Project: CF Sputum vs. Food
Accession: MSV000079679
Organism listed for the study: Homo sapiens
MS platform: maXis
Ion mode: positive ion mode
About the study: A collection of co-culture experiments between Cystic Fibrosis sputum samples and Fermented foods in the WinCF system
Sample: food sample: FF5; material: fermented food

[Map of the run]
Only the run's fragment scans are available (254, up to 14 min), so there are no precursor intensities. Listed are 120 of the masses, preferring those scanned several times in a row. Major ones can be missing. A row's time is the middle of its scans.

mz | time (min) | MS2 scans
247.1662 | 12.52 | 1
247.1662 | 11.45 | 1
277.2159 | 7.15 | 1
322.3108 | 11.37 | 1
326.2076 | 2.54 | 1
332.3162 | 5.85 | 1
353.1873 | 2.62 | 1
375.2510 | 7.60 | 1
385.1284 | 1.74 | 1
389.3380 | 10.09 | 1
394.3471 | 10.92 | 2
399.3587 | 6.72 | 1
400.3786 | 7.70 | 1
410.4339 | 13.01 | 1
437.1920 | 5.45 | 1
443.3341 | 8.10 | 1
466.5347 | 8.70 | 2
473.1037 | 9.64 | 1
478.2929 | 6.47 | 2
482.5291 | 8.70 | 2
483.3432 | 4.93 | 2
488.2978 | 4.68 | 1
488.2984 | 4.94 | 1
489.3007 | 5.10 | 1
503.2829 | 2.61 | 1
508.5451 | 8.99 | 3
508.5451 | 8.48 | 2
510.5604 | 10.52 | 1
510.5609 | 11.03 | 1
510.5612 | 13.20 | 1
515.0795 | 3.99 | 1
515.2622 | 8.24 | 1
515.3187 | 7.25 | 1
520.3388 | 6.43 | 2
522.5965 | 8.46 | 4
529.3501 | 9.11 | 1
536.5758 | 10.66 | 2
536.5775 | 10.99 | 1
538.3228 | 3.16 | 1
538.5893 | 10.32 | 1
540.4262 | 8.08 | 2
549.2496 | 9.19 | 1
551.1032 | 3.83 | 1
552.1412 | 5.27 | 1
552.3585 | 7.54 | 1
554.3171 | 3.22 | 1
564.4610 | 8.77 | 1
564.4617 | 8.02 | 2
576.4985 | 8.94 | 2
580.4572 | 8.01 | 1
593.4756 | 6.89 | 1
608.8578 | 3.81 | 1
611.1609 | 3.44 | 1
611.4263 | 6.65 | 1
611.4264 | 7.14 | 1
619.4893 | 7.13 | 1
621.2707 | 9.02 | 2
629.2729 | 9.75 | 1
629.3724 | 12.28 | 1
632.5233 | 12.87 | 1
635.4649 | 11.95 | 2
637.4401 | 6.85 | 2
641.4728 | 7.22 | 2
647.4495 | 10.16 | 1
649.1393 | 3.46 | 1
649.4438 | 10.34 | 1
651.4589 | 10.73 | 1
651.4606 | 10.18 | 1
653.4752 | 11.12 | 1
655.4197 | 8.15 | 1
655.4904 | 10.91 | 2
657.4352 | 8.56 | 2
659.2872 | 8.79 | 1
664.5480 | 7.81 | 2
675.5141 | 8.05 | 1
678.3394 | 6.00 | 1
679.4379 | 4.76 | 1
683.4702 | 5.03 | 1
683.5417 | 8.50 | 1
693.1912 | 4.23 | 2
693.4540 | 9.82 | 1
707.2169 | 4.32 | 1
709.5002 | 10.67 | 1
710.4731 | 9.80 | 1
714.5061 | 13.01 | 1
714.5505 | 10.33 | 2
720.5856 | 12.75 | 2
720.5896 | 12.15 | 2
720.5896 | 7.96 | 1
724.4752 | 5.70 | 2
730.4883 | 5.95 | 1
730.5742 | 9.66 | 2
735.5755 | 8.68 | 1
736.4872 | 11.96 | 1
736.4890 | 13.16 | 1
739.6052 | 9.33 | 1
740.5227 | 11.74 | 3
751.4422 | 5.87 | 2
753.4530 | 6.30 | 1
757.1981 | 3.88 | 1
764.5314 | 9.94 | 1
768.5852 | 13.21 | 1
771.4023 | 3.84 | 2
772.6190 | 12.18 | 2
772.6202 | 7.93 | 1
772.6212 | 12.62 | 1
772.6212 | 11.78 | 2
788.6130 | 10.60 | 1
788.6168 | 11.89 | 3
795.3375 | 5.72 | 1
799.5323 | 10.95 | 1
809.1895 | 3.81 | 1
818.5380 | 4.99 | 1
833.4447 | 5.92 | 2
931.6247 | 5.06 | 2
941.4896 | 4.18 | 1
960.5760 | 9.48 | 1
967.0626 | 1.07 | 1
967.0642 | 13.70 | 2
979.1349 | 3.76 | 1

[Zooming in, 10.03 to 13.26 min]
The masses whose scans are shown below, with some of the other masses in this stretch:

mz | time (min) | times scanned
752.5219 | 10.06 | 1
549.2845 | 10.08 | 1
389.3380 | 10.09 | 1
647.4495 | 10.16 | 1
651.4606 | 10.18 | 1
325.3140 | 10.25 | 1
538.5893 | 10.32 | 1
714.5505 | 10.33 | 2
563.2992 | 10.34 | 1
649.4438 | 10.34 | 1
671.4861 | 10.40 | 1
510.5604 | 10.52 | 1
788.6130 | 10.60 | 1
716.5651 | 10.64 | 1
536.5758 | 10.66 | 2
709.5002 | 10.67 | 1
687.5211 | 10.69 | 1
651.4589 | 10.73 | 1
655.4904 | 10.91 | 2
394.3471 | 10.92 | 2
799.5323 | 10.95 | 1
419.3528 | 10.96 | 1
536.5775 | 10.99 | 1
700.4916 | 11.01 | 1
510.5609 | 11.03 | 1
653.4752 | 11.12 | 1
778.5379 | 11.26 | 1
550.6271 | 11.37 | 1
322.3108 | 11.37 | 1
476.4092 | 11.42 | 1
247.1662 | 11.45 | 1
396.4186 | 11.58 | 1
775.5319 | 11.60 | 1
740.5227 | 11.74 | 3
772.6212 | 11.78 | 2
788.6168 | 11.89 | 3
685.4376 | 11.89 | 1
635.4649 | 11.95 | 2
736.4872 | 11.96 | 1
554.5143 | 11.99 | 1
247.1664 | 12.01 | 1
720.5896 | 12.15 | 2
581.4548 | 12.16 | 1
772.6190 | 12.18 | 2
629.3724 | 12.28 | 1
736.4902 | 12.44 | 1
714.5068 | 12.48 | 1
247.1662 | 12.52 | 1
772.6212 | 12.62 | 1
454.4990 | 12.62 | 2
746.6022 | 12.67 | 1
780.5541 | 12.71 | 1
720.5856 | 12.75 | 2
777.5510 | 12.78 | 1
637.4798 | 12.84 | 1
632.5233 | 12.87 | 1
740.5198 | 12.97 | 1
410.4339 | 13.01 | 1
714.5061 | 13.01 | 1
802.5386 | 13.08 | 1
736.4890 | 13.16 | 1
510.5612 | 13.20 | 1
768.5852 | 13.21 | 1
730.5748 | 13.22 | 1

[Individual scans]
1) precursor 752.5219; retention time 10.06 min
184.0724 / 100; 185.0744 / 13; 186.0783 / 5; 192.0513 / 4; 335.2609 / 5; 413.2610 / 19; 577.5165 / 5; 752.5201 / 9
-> [M+H]+ of PC 34:5, C42H74NO8P (rule-based lipid annotation).

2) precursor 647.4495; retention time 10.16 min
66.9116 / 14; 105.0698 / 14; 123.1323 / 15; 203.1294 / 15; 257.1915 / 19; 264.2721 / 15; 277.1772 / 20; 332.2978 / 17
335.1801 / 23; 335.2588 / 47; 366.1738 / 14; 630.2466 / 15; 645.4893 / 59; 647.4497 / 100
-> Fragments with one fitting formula: 105.0698 C8H9+. No formula scored well. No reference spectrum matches.

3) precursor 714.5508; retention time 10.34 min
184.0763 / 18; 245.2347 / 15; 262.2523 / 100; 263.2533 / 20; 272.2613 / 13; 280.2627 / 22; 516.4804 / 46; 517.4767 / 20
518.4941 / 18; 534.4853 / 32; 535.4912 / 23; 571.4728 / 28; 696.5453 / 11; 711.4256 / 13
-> Likely the lipid HexCer 34:2;O3 (C40H75NO9, [M+H]+). Estimated probability 0.74.
Peaks:
  m/z 696.5453 C40H74NO8+ (H2O lost)
  m/z 571.4728 C37H63O4+
  m/z 518.4941 C34H64NO2+
  m/z 517.4767 C38H61+
  m/z 516.4804 C34H62NO2+
  m/z 280.2627 C18H34NO+
  m/z 262.2523 C18H32N+
  m/z 184.0763 C12H10NO+

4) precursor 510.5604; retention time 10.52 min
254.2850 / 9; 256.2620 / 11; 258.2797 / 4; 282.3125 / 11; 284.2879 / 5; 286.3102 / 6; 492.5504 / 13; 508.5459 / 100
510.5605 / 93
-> Best ion formula, uncertain: C34H72NO+. This scan alone may not settle the call.

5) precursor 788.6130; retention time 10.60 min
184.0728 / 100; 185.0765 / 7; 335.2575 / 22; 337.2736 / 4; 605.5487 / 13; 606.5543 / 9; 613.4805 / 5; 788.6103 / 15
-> Level 3: PC 36:1 | C44H86NO8P | [M+H]+. Sum composition; the individual chains are not resolved.
Peaks:
  m/z 788.6103 C44H87NO8P+ (precursor)
  m/z 613.4805 C32H70O8P+
  m/z 605.5487 C39H73O4+
  m/z 337.2736 C21H37O3+
  m/z 335.2575 C21H35O3+
  m/z 184.0728 C5H15NO4P+

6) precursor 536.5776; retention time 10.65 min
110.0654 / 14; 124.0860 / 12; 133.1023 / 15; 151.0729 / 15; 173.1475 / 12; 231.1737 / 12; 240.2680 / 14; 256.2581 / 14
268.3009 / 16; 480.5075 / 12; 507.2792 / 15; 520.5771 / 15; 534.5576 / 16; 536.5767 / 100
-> Best ion formula, uncertain: C36H74NO+. This scan alone may not settle the call.

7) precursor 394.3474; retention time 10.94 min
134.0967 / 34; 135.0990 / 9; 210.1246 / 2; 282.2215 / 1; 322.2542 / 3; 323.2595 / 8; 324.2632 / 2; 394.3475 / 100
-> [M+H]+ of C28H43N, probably DODPA, CC(C)(C)CC(C)(C)c1ccc(Nc2ccc(C(C)(C)CC(C)(C)C)cc2)cc1. This scan alone may not settle the call. Estimated probability 0.74.
Ranked candidates for C28H43N [M+H]+:
  DODPA, CC(C)(C)CC(C)(C)c1ccc(Nc2ccc(C(C)(C)CC(C)(C)C)cc2)cc1 (74%)
  something else (26%)
Peaks:
  m/z 394.3475 C28H44N+ (precursor)
  m/z 322.2542 C23H32N+ (C5H12 lost)
  m/z 282.2215 C20H28N+
  m/z 134.0967 C9H12N+

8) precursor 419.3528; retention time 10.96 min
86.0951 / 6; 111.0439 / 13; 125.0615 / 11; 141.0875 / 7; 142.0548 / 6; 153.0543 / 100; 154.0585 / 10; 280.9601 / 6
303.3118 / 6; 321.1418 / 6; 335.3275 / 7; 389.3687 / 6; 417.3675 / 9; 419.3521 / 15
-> Best ion formula, uncertain: C27H47O3+. Estimated probability 0.85.
Peaks:
  m/z 419.3521 C27H47O3+ (precursor)
  m/z 153.0543 C8H9O3+
  m/z 111.0439 C6H7O2+

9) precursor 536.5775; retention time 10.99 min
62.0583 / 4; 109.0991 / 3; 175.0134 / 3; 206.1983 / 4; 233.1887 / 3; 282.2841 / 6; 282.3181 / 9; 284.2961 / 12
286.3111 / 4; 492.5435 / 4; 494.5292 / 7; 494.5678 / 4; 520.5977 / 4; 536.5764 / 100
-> Best ion formula, uncertain: C36H74NO+.

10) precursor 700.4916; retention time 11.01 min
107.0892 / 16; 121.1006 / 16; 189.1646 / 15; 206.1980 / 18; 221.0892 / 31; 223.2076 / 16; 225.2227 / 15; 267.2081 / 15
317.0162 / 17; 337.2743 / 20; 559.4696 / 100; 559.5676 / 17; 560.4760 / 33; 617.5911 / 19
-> Best ion formula, uncertain: C38H71NO8P+.

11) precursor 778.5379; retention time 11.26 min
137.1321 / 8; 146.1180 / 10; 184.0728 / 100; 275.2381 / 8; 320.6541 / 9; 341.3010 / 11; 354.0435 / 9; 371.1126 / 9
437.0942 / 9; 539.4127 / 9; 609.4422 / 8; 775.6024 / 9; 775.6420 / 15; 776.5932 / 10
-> Fragments are those of a phosphatidylcholine. Mass fits PC 36:6, C44H76NO8P, as [M+H]+.
Peaks:
  m/z 539.4127 C35H55O4+
  m/z 275.2381 C19H31O+
  m/z 184.0728 C5H15NO4P+
  m/z 146.1180 C7H16NO2+
  m/z 137.1321 C10H17+

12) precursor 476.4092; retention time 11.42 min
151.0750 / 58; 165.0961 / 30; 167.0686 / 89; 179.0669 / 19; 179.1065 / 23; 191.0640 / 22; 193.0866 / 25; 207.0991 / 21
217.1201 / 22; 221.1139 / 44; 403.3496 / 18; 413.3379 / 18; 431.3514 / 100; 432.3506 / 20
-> Best ion formula, uncertain: C30H54NO3+.

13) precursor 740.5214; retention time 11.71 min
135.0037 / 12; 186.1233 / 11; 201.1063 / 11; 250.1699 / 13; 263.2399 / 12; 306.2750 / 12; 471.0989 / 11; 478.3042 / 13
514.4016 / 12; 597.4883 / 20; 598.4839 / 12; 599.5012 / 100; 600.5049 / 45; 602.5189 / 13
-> Level 3: PE 36:4 | C41H74NO8P | [M+H]+.
Peaks:
  m/z 514.4016 C29H57NO4P+

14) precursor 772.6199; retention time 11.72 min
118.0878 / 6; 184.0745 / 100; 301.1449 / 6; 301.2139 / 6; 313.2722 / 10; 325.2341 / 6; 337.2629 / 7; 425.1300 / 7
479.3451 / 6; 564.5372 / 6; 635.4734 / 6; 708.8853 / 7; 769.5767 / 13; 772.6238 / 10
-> Level 3: PC O-36:2 | C44H86NO7P | [M+H]+.
Peaks:
  m/z 772.6238 C44H87NO7P+ (precursor)
  m/z 564.5372 C36H70NO3+
  m/z 301.1449 C18H21O4+
  m/z 184.0745 C5H15NO4P+

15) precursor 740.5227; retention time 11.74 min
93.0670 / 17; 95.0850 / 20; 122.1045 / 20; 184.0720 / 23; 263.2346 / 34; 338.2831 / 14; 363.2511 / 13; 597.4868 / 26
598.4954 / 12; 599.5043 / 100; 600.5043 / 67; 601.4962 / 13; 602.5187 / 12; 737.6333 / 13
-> Ion formula C41H75NO8P+; adduct and structure open. Estimated probability 0.99.
Peaks:
  m/z 601.4962 C35H70O5P+
  m/z 599.5043 C39H67O4+
  m/z 598.4954 C35H69NO4P+
  m/z 95.0850 C7H11+

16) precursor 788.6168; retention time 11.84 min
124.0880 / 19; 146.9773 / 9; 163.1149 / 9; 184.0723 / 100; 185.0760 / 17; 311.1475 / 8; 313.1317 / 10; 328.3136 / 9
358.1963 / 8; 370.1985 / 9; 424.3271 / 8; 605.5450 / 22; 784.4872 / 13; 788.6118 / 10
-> Ion formula C44H87NO8P+; adduct and structure open.

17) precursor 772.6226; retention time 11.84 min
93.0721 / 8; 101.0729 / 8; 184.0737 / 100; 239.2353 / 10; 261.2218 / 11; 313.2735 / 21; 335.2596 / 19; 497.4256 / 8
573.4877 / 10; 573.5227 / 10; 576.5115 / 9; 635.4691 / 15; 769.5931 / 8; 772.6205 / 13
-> ether phosphatidylcholine; PC O-36:2; C44H86NO7P; [M+H]+. Sum composition; the individual chains are not resolved.
Peaks:
  m/z 772.6205 C44H87NO7P+ (precursor)
  m/z 576.5115 C33H71NO4P+
  m/z 573.5227 C38H69O3+
  m/z 335.2596 C21H35O3+
  m/z 313.2735 C19H37O3+
  m/z 261.2218 C18H29O+
  m/z 184.0737 C5H15NO4P+

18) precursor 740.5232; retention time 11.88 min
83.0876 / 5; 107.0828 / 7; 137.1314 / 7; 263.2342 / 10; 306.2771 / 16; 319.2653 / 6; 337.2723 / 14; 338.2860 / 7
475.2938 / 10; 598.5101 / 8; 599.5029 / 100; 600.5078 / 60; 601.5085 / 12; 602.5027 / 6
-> Lipid: PE 36:4 (C41H74NO8P, [M+H]+).
Peaks:
  m/z 599.5029 C39H67O4+
  m/z 338.2860 C24H36N+
  m/z 319.2653 C21H35O2+

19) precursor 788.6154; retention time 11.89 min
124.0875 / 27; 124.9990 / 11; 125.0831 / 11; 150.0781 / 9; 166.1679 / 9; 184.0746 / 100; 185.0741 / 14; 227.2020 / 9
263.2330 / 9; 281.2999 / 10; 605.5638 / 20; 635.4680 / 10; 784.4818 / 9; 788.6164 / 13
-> [M+H]+ of PC 36:1, C44H86NO8P (rule-based lipid annotation). Sum composition; the individual chains are not resolved.
Peaks:
  m/z 788.6164 C44H87NO8P+ (precursor)
  m/z 635.4680 C34H68O8P+
  m/z 227.2020 C14H27O2+
  m/z 184.0746 C5H15NO4P+
  m/z 124.9990 C2H6O4P+

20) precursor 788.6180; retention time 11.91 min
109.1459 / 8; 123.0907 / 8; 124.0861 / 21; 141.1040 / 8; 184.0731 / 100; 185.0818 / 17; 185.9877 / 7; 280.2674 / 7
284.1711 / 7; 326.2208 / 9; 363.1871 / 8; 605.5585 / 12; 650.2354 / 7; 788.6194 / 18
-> Lipid: PC 36:1 (C44H86NO8P, [M+H]+). Only the total of carbons and double bonds is known.
Peaks:
  m/z 788.6194 C44H87NO8P+ (precursor)
  m/z 185.0818 C9H13O4+
  m/z 184.0731 C5H15NO4P+

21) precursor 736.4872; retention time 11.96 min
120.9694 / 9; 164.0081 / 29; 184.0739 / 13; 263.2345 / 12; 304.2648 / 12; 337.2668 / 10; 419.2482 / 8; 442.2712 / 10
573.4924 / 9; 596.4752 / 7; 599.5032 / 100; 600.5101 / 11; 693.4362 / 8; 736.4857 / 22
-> Best ion formula, uncertain: C39H72NNaO8P+. Estimated probability 0.57.
Peaks:
  m/z 736.4857 C39H72NNaO8P+ (precursor)
  m/z 599.5032 C37H68NaO4+
  m/z 304.2648 C20H34NO+
  m/z 263.2345 C16H32NaO+
  m/z 164.0081 C2H8NNaO4P+
  m/z 120.9694 C2H2O4P+

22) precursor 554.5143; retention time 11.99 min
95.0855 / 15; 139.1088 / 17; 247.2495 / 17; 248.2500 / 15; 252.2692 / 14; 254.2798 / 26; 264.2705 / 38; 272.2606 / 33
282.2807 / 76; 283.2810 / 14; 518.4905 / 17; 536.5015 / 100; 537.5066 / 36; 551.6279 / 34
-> Fragments with one fitting formula: 95.0855 C7H11+. No formula scored well. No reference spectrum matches.

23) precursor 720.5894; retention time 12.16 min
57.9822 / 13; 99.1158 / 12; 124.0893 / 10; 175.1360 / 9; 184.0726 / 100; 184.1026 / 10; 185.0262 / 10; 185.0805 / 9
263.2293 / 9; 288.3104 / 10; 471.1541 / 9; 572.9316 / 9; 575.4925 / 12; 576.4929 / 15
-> ether phosphatidylcholine; PC O-32:0; C40H82NO7P; [M+H]+.
Peaks:
  m/z 185.0805 C9H13O4+

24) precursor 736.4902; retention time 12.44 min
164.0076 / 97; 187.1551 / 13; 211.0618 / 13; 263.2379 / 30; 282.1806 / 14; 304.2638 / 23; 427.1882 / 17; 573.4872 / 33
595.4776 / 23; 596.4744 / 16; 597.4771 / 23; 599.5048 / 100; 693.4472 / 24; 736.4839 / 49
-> A weak lead: PE 34:3, C39H72NO8P, [M+Na]+. Estimated probability 0.64.
Peaks:
  m/z 736.4839 C39H72NNaO8P+ (precursor)
  m/z 693.4472 C37H67NaO8P+ (C2H5N lost)
  m/z 304.2638 C20H34NO+
  m/z 263.2379 C18H31O+
  m/z 164.0076 C2H8NNaO4P+

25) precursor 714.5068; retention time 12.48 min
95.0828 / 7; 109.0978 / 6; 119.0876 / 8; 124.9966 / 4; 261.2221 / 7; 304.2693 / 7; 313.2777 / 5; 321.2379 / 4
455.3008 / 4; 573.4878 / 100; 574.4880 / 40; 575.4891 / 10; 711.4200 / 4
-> Appears at about the same time as scan 24, and the two masses fit one molecule, C39H72NO8P, as [M+Na]+ there and [M+H]+ here. Fragments are those of a phosphatidylethanolamine. Mass fits PE 34:3, C39H72NO8P, as [M+H]+. Only the total of carbons and double bonds is known.
Peaks:
  m/z 573.4878 C37H65O4+
  m/z 261.2221 C18H29O+

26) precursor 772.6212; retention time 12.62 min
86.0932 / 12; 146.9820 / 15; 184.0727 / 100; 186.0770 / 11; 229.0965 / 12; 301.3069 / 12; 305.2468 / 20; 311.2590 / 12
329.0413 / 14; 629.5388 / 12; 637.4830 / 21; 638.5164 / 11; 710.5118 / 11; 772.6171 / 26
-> Likely the lipid PC O-36:2 (C44H86NO7P, [M+H]+). Estimated probability 0.74.
Peaks:
  m/z 772.6171 C44H87NO7P+ (precursor)
  m/z 311.2590 C19H35O3+
  m/z 305.2468 C20H33O2+
  m/z 184.0727 C5H15NO4P+

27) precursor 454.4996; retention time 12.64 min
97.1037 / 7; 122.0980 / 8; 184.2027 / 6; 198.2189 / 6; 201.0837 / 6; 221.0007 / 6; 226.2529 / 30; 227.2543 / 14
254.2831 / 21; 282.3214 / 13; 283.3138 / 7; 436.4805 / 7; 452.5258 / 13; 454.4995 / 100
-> Best ion formula, uncertain: C30H64NO+. This scan alone may not settle the call.

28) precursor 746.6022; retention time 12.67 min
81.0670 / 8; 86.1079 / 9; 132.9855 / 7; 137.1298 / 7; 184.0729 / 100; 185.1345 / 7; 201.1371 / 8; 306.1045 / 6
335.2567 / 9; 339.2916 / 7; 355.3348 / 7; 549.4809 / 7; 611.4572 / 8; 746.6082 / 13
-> Lipid: PC O-34:1 (C42H84NO7P, [M+H]+).
Peaks:
  m/z 746.6082 C42H85NO7P+ (precursor)
  m/z 355.3348 C26H43+
  m/z 339.2916 C21H39O3+
  m/z 184.0729 C5H15NO4P+

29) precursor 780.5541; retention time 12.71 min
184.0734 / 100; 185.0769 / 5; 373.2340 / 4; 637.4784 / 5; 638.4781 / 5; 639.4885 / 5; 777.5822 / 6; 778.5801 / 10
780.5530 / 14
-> phosphatidylcholine; PC 36:5; C44H78NO8P; [M+H]+.
Peaks:
  m/z 780.5530 C44H79NO8P+ (precursor)
  m/z 639.4885 C41H68O3P+
  m/z 638.4781 C33H69NO8P+
  m/z 373.2340 C16H38O7P+
  m/z 184.0734 C5H15NO4P+

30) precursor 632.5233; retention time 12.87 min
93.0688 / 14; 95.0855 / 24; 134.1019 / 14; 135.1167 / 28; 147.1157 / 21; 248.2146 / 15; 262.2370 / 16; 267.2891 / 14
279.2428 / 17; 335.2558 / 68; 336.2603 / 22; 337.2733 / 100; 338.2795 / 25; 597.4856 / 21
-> Best ion formula, uncertain: C39H70NO5+.

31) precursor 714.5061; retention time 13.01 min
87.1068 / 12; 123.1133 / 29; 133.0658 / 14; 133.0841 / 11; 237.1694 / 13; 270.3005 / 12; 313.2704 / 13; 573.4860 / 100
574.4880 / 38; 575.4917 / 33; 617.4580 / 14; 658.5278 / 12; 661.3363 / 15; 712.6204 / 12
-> PE 34:3, C39H72NO8P, [M+H]+; phosphatidylethanolamine by its class-specific fragments.
Peaks:
  m/z 573.4860 C37H65O4+
  m/z 237.1694 C11H25O5+
  m/z 133.0658 C9H9O+

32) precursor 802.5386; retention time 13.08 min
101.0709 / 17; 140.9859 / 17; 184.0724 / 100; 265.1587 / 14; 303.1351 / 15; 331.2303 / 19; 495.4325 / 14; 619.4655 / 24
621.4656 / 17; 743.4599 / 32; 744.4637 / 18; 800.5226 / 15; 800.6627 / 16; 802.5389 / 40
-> Ion C46H77NO8P+, likely [M+H-H2O]+ of C46H78NO9P; structure open. Estimated probability 0.74.
Peaks:
  m/z 802.5389 C46H77NO8P+ (precursor)
  m/z 744.4637 C42H67NO8P+ (C4H10 lost)
  m/z 331.2303 C24H29N+•
  m/z 303.1351 C14H24O5P+
  m/z 265.1587 C19H21O+

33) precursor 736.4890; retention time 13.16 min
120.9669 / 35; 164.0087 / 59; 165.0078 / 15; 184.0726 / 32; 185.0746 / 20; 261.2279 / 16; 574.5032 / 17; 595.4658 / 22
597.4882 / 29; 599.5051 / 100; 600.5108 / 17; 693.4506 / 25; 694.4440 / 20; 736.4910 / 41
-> Best ion formula, uncertain: C39H72NNaO8P+. Estimated probability 0.81.
Peaks:
  m/z 736.4910 C39H72NNaO8P+ (precursor)
  m/z 694.4440 C36H66NNaO8P+ (C3H6 lost)
  m/z 693.4506 C37H67NaO8P+ (C2H5N lost)
  m/z 164.0087 C2H8NNaO4P+

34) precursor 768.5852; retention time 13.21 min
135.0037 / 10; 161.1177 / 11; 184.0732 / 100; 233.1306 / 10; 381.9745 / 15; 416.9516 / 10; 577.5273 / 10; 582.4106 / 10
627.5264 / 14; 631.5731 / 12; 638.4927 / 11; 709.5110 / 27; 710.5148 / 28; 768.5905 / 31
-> Mass differences fit C3H9N to 709.5110. Fragments with one fitting formula: 161.1177 C8H17O3+. No formula scored well. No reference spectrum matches.

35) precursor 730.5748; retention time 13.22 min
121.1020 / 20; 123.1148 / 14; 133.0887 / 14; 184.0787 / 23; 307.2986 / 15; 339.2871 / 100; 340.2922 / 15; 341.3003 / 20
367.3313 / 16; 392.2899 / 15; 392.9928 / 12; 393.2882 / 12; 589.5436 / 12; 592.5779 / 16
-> Ion C41H81NO7P+, likely [M+NH4]+ of C41H77O7P; structure open.

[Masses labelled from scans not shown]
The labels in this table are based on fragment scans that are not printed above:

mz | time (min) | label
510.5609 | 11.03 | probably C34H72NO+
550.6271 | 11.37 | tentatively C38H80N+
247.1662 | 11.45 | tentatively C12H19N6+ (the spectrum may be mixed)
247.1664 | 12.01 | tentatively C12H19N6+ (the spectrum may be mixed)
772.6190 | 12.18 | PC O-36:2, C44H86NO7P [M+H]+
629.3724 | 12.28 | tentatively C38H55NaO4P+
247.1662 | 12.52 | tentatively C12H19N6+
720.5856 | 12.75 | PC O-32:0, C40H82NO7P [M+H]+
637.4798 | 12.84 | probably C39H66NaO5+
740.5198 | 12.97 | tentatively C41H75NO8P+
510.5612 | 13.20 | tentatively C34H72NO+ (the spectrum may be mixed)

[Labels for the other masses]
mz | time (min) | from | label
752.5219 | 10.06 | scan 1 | PC 34:5, C42H74NO8P [M+H]+
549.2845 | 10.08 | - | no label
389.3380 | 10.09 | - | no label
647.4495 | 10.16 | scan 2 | no label
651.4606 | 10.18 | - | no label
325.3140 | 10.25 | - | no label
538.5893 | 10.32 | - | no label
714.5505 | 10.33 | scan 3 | likely HexCer 34:2;O3, C40H75NO9 [M+H]+
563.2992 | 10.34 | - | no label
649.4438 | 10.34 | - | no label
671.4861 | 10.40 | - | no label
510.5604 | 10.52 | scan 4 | tentatively C34H72NO+
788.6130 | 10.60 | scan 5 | PC 36:1, C44H86NO8P [M+H]+
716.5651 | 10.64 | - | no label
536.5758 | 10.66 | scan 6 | tentatively C36H74NO+
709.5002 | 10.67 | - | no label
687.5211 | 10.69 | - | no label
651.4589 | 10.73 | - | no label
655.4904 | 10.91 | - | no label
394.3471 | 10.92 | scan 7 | likely DODPA, C28H43N [M+H]+, usually a lab contaminant
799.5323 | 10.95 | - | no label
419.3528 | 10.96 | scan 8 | tentatively C27H47O3+
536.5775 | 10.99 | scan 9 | tentatively C36H74NO+
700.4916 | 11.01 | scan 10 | tentatively C38H71NO8P+
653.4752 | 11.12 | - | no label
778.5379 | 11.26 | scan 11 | PC 36:6, C44H76NO8P [M+H]+
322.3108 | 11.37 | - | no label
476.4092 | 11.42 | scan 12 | tentatively C30H54NO3+
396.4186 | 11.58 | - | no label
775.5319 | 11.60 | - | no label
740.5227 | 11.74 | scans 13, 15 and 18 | PE 36:4, C41H74NO8P [M+H]+
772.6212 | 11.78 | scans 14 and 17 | PC O-36:2, C44H86NO7P [M+H]+
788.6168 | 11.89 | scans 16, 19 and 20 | PC 36:1, C44H86NO8P [M+H]+
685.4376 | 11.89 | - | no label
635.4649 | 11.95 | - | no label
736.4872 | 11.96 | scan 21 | tentatively C39H72NNaO8P+
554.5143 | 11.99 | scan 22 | no label
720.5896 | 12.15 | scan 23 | PC O-32:0, C40H82NO7P [M+H]+
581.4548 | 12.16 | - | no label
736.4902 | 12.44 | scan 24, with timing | probably [M+Na]+ of the molecule that gives 714.5068 (PE 34:3)
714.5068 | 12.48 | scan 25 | PE 34:3, C39H72NO8P [M+H]+
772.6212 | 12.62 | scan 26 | likely PC O-36:2, C44H86NO7P [M+H]+
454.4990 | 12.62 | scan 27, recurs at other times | tentatively C30H64NO+ (perhaps background, or a peak's tail)
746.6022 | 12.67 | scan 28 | PC O-34:1, C42H84NO7P [M+H]+
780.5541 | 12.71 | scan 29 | PC 36:5, C44H78NO8P [M+H]+
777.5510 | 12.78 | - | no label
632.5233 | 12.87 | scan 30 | tentatively C39H70NO5+
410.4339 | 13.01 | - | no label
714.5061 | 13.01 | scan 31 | PE 34:3, C39H72NO8P [M+H]+
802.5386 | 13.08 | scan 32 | probably C46H78NO9P [M+H-H2O]+
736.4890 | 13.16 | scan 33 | tentatively C39H72NNaO8P+
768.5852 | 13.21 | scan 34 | no label
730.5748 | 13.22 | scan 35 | probably C41H77O7P [M+NH4]+

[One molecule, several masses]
- At 12.48 min, 2 masses probably come from one molecule, PE 34:3 (C39H72NO8P): 714.5068 [M+H]+ and 736.4902 [M+Na]+.